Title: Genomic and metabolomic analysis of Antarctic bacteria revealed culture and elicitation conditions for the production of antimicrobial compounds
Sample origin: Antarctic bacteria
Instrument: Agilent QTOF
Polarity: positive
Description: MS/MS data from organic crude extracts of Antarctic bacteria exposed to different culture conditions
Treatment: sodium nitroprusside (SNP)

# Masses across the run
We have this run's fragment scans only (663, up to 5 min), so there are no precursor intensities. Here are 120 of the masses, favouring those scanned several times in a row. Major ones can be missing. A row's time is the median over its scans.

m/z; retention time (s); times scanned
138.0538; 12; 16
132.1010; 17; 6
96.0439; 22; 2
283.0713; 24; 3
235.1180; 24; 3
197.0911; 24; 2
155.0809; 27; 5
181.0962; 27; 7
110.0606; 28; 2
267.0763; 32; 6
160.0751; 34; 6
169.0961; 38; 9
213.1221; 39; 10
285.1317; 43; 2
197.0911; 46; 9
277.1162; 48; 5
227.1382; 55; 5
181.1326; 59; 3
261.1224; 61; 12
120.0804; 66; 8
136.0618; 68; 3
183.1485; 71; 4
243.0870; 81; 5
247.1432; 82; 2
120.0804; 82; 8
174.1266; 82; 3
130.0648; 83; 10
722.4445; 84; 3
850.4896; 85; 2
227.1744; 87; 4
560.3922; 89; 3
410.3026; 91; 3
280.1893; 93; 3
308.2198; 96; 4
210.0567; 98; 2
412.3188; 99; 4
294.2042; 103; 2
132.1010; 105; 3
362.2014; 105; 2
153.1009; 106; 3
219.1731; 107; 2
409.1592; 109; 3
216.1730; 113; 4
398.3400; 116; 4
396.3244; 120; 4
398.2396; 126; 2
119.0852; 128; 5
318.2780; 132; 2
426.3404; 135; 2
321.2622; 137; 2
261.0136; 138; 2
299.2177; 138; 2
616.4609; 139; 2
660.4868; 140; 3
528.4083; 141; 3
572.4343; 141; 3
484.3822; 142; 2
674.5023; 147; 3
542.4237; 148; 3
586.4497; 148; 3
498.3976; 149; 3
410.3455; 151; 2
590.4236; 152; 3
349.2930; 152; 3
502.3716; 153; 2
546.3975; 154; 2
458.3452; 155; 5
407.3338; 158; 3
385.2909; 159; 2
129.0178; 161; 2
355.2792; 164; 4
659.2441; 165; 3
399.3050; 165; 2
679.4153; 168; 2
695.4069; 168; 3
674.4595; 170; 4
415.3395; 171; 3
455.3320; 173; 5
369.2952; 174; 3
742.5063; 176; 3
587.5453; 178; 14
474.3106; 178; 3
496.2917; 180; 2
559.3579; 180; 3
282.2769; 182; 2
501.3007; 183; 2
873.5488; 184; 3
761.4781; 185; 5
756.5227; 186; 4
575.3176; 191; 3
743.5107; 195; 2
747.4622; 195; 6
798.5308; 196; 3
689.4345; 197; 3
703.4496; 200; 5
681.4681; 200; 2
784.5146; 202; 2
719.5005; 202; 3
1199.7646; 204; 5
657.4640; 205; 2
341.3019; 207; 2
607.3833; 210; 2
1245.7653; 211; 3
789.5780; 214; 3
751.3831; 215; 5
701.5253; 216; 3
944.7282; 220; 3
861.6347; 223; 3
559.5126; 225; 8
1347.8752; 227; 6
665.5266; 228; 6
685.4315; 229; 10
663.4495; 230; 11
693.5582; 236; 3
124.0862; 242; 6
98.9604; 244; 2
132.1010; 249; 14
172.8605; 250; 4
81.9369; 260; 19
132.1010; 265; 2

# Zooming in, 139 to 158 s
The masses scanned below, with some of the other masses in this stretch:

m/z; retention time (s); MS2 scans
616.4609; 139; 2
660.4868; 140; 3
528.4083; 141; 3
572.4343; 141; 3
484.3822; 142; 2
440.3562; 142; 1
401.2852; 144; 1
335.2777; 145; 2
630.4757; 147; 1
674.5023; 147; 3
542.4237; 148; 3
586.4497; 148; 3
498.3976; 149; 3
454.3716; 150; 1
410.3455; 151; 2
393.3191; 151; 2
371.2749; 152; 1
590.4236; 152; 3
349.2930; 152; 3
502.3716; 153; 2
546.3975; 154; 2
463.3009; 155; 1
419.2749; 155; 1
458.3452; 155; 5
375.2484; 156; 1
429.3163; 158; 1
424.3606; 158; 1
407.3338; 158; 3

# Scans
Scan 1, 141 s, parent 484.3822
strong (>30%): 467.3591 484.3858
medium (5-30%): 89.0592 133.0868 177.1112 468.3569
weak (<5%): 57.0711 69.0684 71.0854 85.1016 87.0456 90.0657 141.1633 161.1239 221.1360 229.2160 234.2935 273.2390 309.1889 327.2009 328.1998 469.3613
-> [M+NH4]+ of C24H50O8; a weak lead is CCCCCCCCCCOCCOCCOCCOCCOCCOCCOCCO or something close to it. Confidence 0.57.
Annotated peaks: 71.0854 = C5H11+ | 85.1016 = C6H13+ | 89.0592 = C4H9O2+ | 133.0868 = C6H13O3+ | 141.1633 = C10H21+ | 177.1112 = C8H17O4+ | 229.2160 = C14H29O2+ | 327.2009 = C14H31O8+ | 467.3591 = C24H51O8+ | 484.3858 = precursor

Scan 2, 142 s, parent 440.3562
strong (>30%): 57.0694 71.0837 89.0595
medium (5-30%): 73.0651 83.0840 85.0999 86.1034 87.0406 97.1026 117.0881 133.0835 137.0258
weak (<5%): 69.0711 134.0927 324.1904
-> [M+NH4]+ of C22H46O7; a weak lead is CCCCCCCCCCOCCOCCOCCOCCOCCOCCO or something close to it. Confidence 0.52.
Annotated peaks: 57.0694 = C4H9+ | 71.0837 = C5H11+ | 73.0651 = C4H9O+ | 83.0840 = C6H11+ | 85.0999 = C6H13+ | 89.0595 = C4H9O2+

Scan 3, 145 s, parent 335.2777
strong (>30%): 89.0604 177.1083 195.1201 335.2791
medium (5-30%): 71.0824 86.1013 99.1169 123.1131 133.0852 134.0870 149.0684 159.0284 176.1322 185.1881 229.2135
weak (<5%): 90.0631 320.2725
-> C18H39O5+; most likely C18H38O5 as [M+H]+. No structure assigned. Confidence 0.90. Class: Organooxygen compounds.
Annotated peaks: 99.1169 = C7H15+ | 185.1881 = C12H25O+ | 195.1201 = C8H19O5+ | 229.2135 = C14H29O2+ | 335.2791 = precursor
Structure candidates for C18H38O5 [M+H]+, most likely first: 2-[2-[2-(2-decoxyethoxy)ethoxy]ethoxy]ethanol, CCCCCCCCCCOCCOCCOCCOCCO, p=0.55 | 2-[2-[2-[2-(3-methylnonoxy)ethoxy]ethoxy]ethoxy]ethanol, CCCCCCC(C)CCOCCOCCOCCOCCO, p=0.06 | 2-[2-[2-[2-(2-methylnonoxy)ethoxy]ethoxy]ethoxy]ethanol, CCCCCCCC(C)COCCOCCOCCOCCO, p=0.03 | something else, p=0.36

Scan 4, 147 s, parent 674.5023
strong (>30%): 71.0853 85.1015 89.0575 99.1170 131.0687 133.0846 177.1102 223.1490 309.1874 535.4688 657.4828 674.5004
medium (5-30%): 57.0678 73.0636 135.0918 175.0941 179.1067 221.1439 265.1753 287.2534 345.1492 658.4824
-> C33H72NO12+; most likely C33H68O12 as [M+NH4]+. No structure assigned. Confidence 0.75.
Annotated peaks: 71.0853 = C5H11+ | 73.0636 = C4H9O+ | 85.1015 = C6H13+ | 99.1170 = C7H15+ | 131.0687 = C6H11O3+ | 133.0846 = C6H13O3+ | 175.0941 = C8H15O4+ | 177.1102 = C8H17O4+ | 179.1067 = C11H15O2+ | 223.1490 = C17H19+ | 309.1874 = C14H29O7+ | 657.4828 = C33H69O12+ | 674.5004 = precursor
Structure candidates for C33H68O12 [M+NH4]+, most likely first: CCCCCCCCCCCOCCOCCOCCOCCOCCOCCOCCOCCOCCOCCOCCO, p=0.44 | CCCCCCOCCOCCOCCOCCOCCOCCOCCOCCOCCOCCOCCOCCCCC, p=0.05 | CCCCCCOCCOCCOCCOCCOCCOCCOCCOCCOCCOCCOCCOCC(C)CC, p=0.04 | something else, p=0.47

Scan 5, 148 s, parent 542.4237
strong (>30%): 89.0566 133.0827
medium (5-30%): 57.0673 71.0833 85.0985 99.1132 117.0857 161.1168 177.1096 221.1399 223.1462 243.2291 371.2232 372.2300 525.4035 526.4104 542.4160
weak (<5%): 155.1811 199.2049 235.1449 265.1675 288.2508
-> The ion is C27H60NO9+. A better scan would help confirm this. Some main peaks are unassigned, so the spectrum may be mixed.

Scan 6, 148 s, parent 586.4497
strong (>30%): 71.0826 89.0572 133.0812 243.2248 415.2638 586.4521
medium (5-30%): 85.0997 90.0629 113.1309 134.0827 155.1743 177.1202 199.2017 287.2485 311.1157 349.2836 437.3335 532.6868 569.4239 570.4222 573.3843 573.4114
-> The ion is C29H64NO10+. Some main peaks are unassigned, so the spectrum may be mixed.

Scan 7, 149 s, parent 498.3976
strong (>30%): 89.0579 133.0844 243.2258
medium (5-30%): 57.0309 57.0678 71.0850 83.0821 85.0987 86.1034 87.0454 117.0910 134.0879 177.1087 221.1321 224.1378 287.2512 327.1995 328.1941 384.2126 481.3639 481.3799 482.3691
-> C25H56NO8+; most likely C25H52O8 as [M+NH4]+. No structure assigned. A better scan would help confirm this. Confidence 0.89.
Annotated peaks: 71.0850 = C5H11+ | 89.0579 = C4H9O2+ | 117.0910 = C6H13O2+ | 133.0844 = C6H13O3+ | 327.1995 = C14H31O8+ | 328.1941 = C13H30NO8+ | 482.3691 = C24H52NO8+
Structure candidates for C25H52O8 [M+NH4]+, most likely first: CCCCCCCCCCCOCCOCCOCCOCCOCCOCCOCCO, p=0.42 | something else, p=0.58

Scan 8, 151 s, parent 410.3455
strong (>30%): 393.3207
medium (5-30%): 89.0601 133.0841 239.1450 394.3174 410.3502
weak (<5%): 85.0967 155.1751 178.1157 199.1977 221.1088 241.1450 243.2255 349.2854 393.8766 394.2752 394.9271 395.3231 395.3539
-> The ion is C21H48NO6+. Confidence 0.99.
Annotated peaks: 393.3207 = C21H45O6+ | 394.3174 = C20H44NO6+ | 410.3502 = precursor

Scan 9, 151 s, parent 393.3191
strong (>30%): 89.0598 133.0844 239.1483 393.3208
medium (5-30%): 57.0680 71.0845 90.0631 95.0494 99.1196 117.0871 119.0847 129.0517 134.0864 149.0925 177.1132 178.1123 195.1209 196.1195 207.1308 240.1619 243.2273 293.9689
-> C21H45O6+; most likely C21H44O6 as [M+H]+. No structure assigned. Confidence 0.86.
Annotated peaks: 71.0845 = C5H11+ | 95.0494 = C6H7O+ | 119.0847 = C9H11+ | 195.1209 = C8H19O5+ | 239.1483 = C10H23O6+ | 393.3208 = precursor
Structure candidates for C21H44O6 [M+H]+, most likely first: 2-[2-[2-[2-(2-undecoxyethoxy)ethoxy]ethoxy]ethoxy]ethanol, CCCCCCCCCCCOCCOCCOCCOCCOCCO, p=0.20 | CCCCCCCC(C)CCOCCOCCOCCOCCOCCO, p=0.05 | CCCCC(C)CCCCCOCCOCCOCCOCCOCCO, p=0.04 | CC(C)CCCCCCCCOCCOCCOCCOCCOCCO, p=0.04 | CCCC(C)CCCCCCOCCOCCOCCOCCOCCO, p=0.04 | something else, p=0.63

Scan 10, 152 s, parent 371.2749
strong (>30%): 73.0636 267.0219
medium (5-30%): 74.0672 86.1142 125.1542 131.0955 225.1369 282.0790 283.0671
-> Best ion formula, uncertain: C19H40NaO5+. This ion alone may not settle the call.

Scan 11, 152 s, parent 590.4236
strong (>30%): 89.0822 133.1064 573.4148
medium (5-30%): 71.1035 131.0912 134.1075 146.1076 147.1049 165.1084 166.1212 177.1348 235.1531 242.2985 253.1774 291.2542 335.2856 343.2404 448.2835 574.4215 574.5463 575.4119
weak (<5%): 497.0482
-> Best ion formula, uncertain: C31H60NO9+. A better scan would help confirm this.

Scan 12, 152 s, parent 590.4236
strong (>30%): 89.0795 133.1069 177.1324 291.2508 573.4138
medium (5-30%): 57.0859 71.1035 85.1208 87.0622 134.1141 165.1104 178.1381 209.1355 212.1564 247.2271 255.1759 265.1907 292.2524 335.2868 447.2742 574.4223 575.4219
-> The ion is C31H60NO9+. A better scan would help confirm this.

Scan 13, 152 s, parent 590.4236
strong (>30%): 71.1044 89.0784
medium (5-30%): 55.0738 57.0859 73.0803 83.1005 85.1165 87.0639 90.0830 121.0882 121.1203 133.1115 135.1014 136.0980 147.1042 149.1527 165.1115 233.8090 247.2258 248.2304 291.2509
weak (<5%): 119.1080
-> Best ion formula, uncertain: C31H60NO9+. A better scan would help confirm this. Some main peaks are unassigned, so the spectrum may be mixed.

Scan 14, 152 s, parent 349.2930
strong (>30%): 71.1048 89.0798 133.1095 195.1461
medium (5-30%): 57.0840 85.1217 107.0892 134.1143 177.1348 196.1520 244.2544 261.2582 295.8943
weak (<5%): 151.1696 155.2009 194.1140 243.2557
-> The ion is C19H41O5+. A better scan would help confirm this. Some main peaks are unassigned, so the spectrum may be mixed.

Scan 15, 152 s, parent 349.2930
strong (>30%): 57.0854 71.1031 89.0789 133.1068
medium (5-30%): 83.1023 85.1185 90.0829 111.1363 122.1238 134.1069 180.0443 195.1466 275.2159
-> The ion is C19H41O5+. A better scan would help confirm this. Some main peaks are unassigned, so the spectrum may be mixed.

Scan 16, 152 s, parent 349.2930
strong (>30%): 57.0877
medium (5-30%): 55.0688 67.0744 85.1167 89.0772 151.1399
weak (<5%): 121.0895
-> The ion is C19H41O5+. A better scan would help confirm this. Some main peaks are unassigned, so the spectrum may be mixed.

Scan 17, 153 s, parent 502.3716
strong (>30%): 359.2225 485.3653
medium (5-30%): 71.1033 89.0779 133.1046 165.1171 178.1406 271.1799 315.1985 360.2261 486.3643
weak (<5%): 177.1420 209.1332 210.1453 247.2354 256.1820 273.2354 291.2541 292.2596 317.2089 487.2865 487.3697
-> Best ion formula, uncertain: C27H52NO7+. A better scan would help confirm this. Confidence 0.78.

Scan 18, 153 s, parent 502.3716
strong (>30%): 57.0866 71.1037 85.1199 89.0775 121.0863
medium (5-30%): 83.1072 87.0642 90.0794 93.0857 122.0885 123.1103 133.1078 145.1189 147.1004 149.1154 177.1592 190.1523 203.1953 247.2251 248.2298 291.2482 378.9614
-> Best ion formula, uncertain: C27H52NO7+. A better scan would help confirm this. Some main peaks are unassigned, so the spectrum may be mixed.

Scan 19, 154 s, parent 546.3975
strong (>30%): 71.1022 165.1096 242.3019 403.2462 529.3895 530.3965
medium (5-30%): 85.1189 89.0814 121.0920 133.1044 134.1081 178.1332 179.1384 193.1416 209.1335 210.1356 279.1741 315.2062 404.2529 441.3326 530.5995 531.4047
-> The ion is C29H56NO8+. A better scan would help confirm this.

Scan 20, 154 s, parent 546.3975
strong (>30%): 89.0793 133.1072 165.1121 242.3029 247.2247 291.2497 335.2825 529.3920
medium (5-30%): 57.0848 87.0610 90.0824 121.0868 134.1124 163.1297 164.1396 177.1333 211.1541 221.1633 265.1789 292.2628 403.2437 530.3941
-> The ion is C29H56NO8+. A better scan would help confirm this.

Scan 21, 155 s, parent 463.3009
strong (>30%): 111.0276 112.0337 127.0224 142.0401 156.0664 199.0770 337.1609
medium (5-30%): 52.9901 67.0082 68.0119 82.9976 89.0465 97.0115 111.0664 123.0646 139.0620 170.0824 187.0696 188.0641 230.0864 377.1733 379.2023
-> Best ion formula, uncertain: C25H44NaO6+. A better scan would help confirm this.

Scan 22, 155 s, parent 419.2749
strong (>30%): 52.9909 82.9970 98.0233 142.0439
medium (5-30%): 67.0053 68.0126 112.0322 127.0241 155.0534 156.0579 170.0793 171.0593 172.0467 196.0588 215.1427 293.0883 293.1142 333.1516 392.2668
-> Mass differences fit HCN to 392.2668. Small ions: 68.0126 C3H2NO+. Formula: undetermined. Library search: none.

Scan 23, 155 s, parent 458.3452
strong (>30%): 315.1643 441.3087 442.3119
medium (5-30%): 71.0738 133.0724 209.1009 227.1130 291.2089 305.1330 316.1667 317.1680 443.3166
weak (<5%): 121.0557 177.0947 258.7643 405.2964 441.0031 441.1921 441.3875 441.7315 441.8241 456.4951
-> Best ion formula, uncertain: C25H48NO6+. This ion alone may not settle the call.

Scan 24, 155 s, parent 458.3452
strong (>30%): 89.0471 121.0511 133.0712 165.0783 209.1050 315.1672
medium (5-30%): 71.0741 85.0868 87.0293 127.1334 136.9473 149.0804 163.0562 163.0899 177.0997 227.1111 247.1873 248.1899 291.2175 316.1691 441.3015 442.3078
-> Best ion formula, uncertain: C25H48NO6+. This ion alone may not settle the call. Confidence 0.77.
Annotated peaks: 149.0804 = C6H13O4+ | 247.1873 = C13H27O4+ | 291.2175 = C15H31O5+

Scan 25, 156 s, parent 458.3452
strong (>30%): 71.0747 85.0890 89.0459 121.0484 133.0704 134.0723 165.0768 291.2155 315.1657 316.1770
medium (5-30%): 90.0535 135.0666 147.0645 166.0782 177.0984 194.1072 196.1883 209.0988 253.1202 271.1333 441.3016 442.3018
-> Best ion formula, uncertain: C25H48NO6+. This ion alone may not settle the call. Confidence 0.62.
Annotated peaks: 121.0484 = C4H9O4+ | 147.0645 = C6H11O4+ | 165.0768 = C6H13O5+ | 291.2155 = C15H31O5+ | 316.1770 = C15H26NO6+

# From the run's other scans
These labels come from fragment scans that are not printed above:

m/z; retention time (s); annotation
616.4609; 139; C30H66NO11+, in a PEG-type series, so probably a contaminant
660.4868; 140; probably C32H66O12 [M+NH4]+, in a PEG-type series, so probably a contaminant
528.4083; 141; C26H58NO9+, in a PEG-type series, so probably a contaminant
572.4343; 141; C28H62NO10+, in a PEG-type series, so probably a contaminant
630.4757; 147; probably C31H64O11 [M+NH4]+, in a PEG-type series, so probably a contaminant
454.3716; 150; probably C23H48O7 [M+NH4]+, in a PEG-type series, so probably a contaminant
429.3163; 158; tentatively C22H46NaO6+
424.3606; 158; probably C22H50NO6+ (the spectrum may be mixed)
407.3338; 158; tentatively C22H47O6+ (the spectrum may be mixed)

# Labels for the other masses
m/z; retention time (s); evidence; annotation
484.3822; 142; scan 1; tentatively CCCCCCCCCCOCCOCCOCCOCCOCCOCCOCCO or an isomer, C24H50O8 [M+NH4]+, usually a lab contaminant
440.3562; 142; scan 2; tentatively CCCCCCCCCCOCCOCCOCCOCCOCCOCCO or an isomer, C22H46O7 [M+NH4]+, usually a lab contaminant
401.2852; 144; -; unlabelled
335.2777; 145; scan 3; probably C18H38O5 [M+H]+
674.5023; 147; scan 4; probably C33H68O12 [M+NH4]+, in a PEG-type series, so probably a contaminant
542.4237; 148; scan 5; probably C27H60NO9+ (the spectrum may be mixed), in a PEG-type series, so probably a contaminant
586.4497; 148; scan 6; probably C29H64NO10+ (the spectrum may be mixed), in a PEG-type series, so probably a contaminant
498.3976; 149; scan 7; probably C25H52O8 [M+NH4]+, in a PEG-type series, so probably a contaminant
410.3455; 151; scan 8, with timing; probably [M+NH4]+ of the molecule that gives 393.3191 (C21H44O6)
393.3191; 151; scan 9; probably C21H44O6 [M+H]+
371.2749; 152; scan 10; tentatively C19H40NaO5+
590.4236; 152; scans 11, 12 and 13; tentatively C31H60NO9+
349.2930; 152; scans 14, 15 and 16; probably C19H41O5+ (the spectrum may be mixed)
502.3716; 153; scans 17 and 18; tentatively C27H52NO7+
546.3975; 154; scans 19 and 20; probably C29H56NO8+
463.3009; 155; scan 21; tentatively C25H44NaO6+
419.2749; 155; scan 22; unlabelled
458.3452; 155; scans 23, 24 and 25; tentatively C25H48NO6+
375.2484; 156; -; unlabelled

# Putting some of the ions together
- At 151 s, 2 masses probably come from one molecule, C21H44O6: 393.3191 [M+H]+ and 410.3455 [M+NH4]+.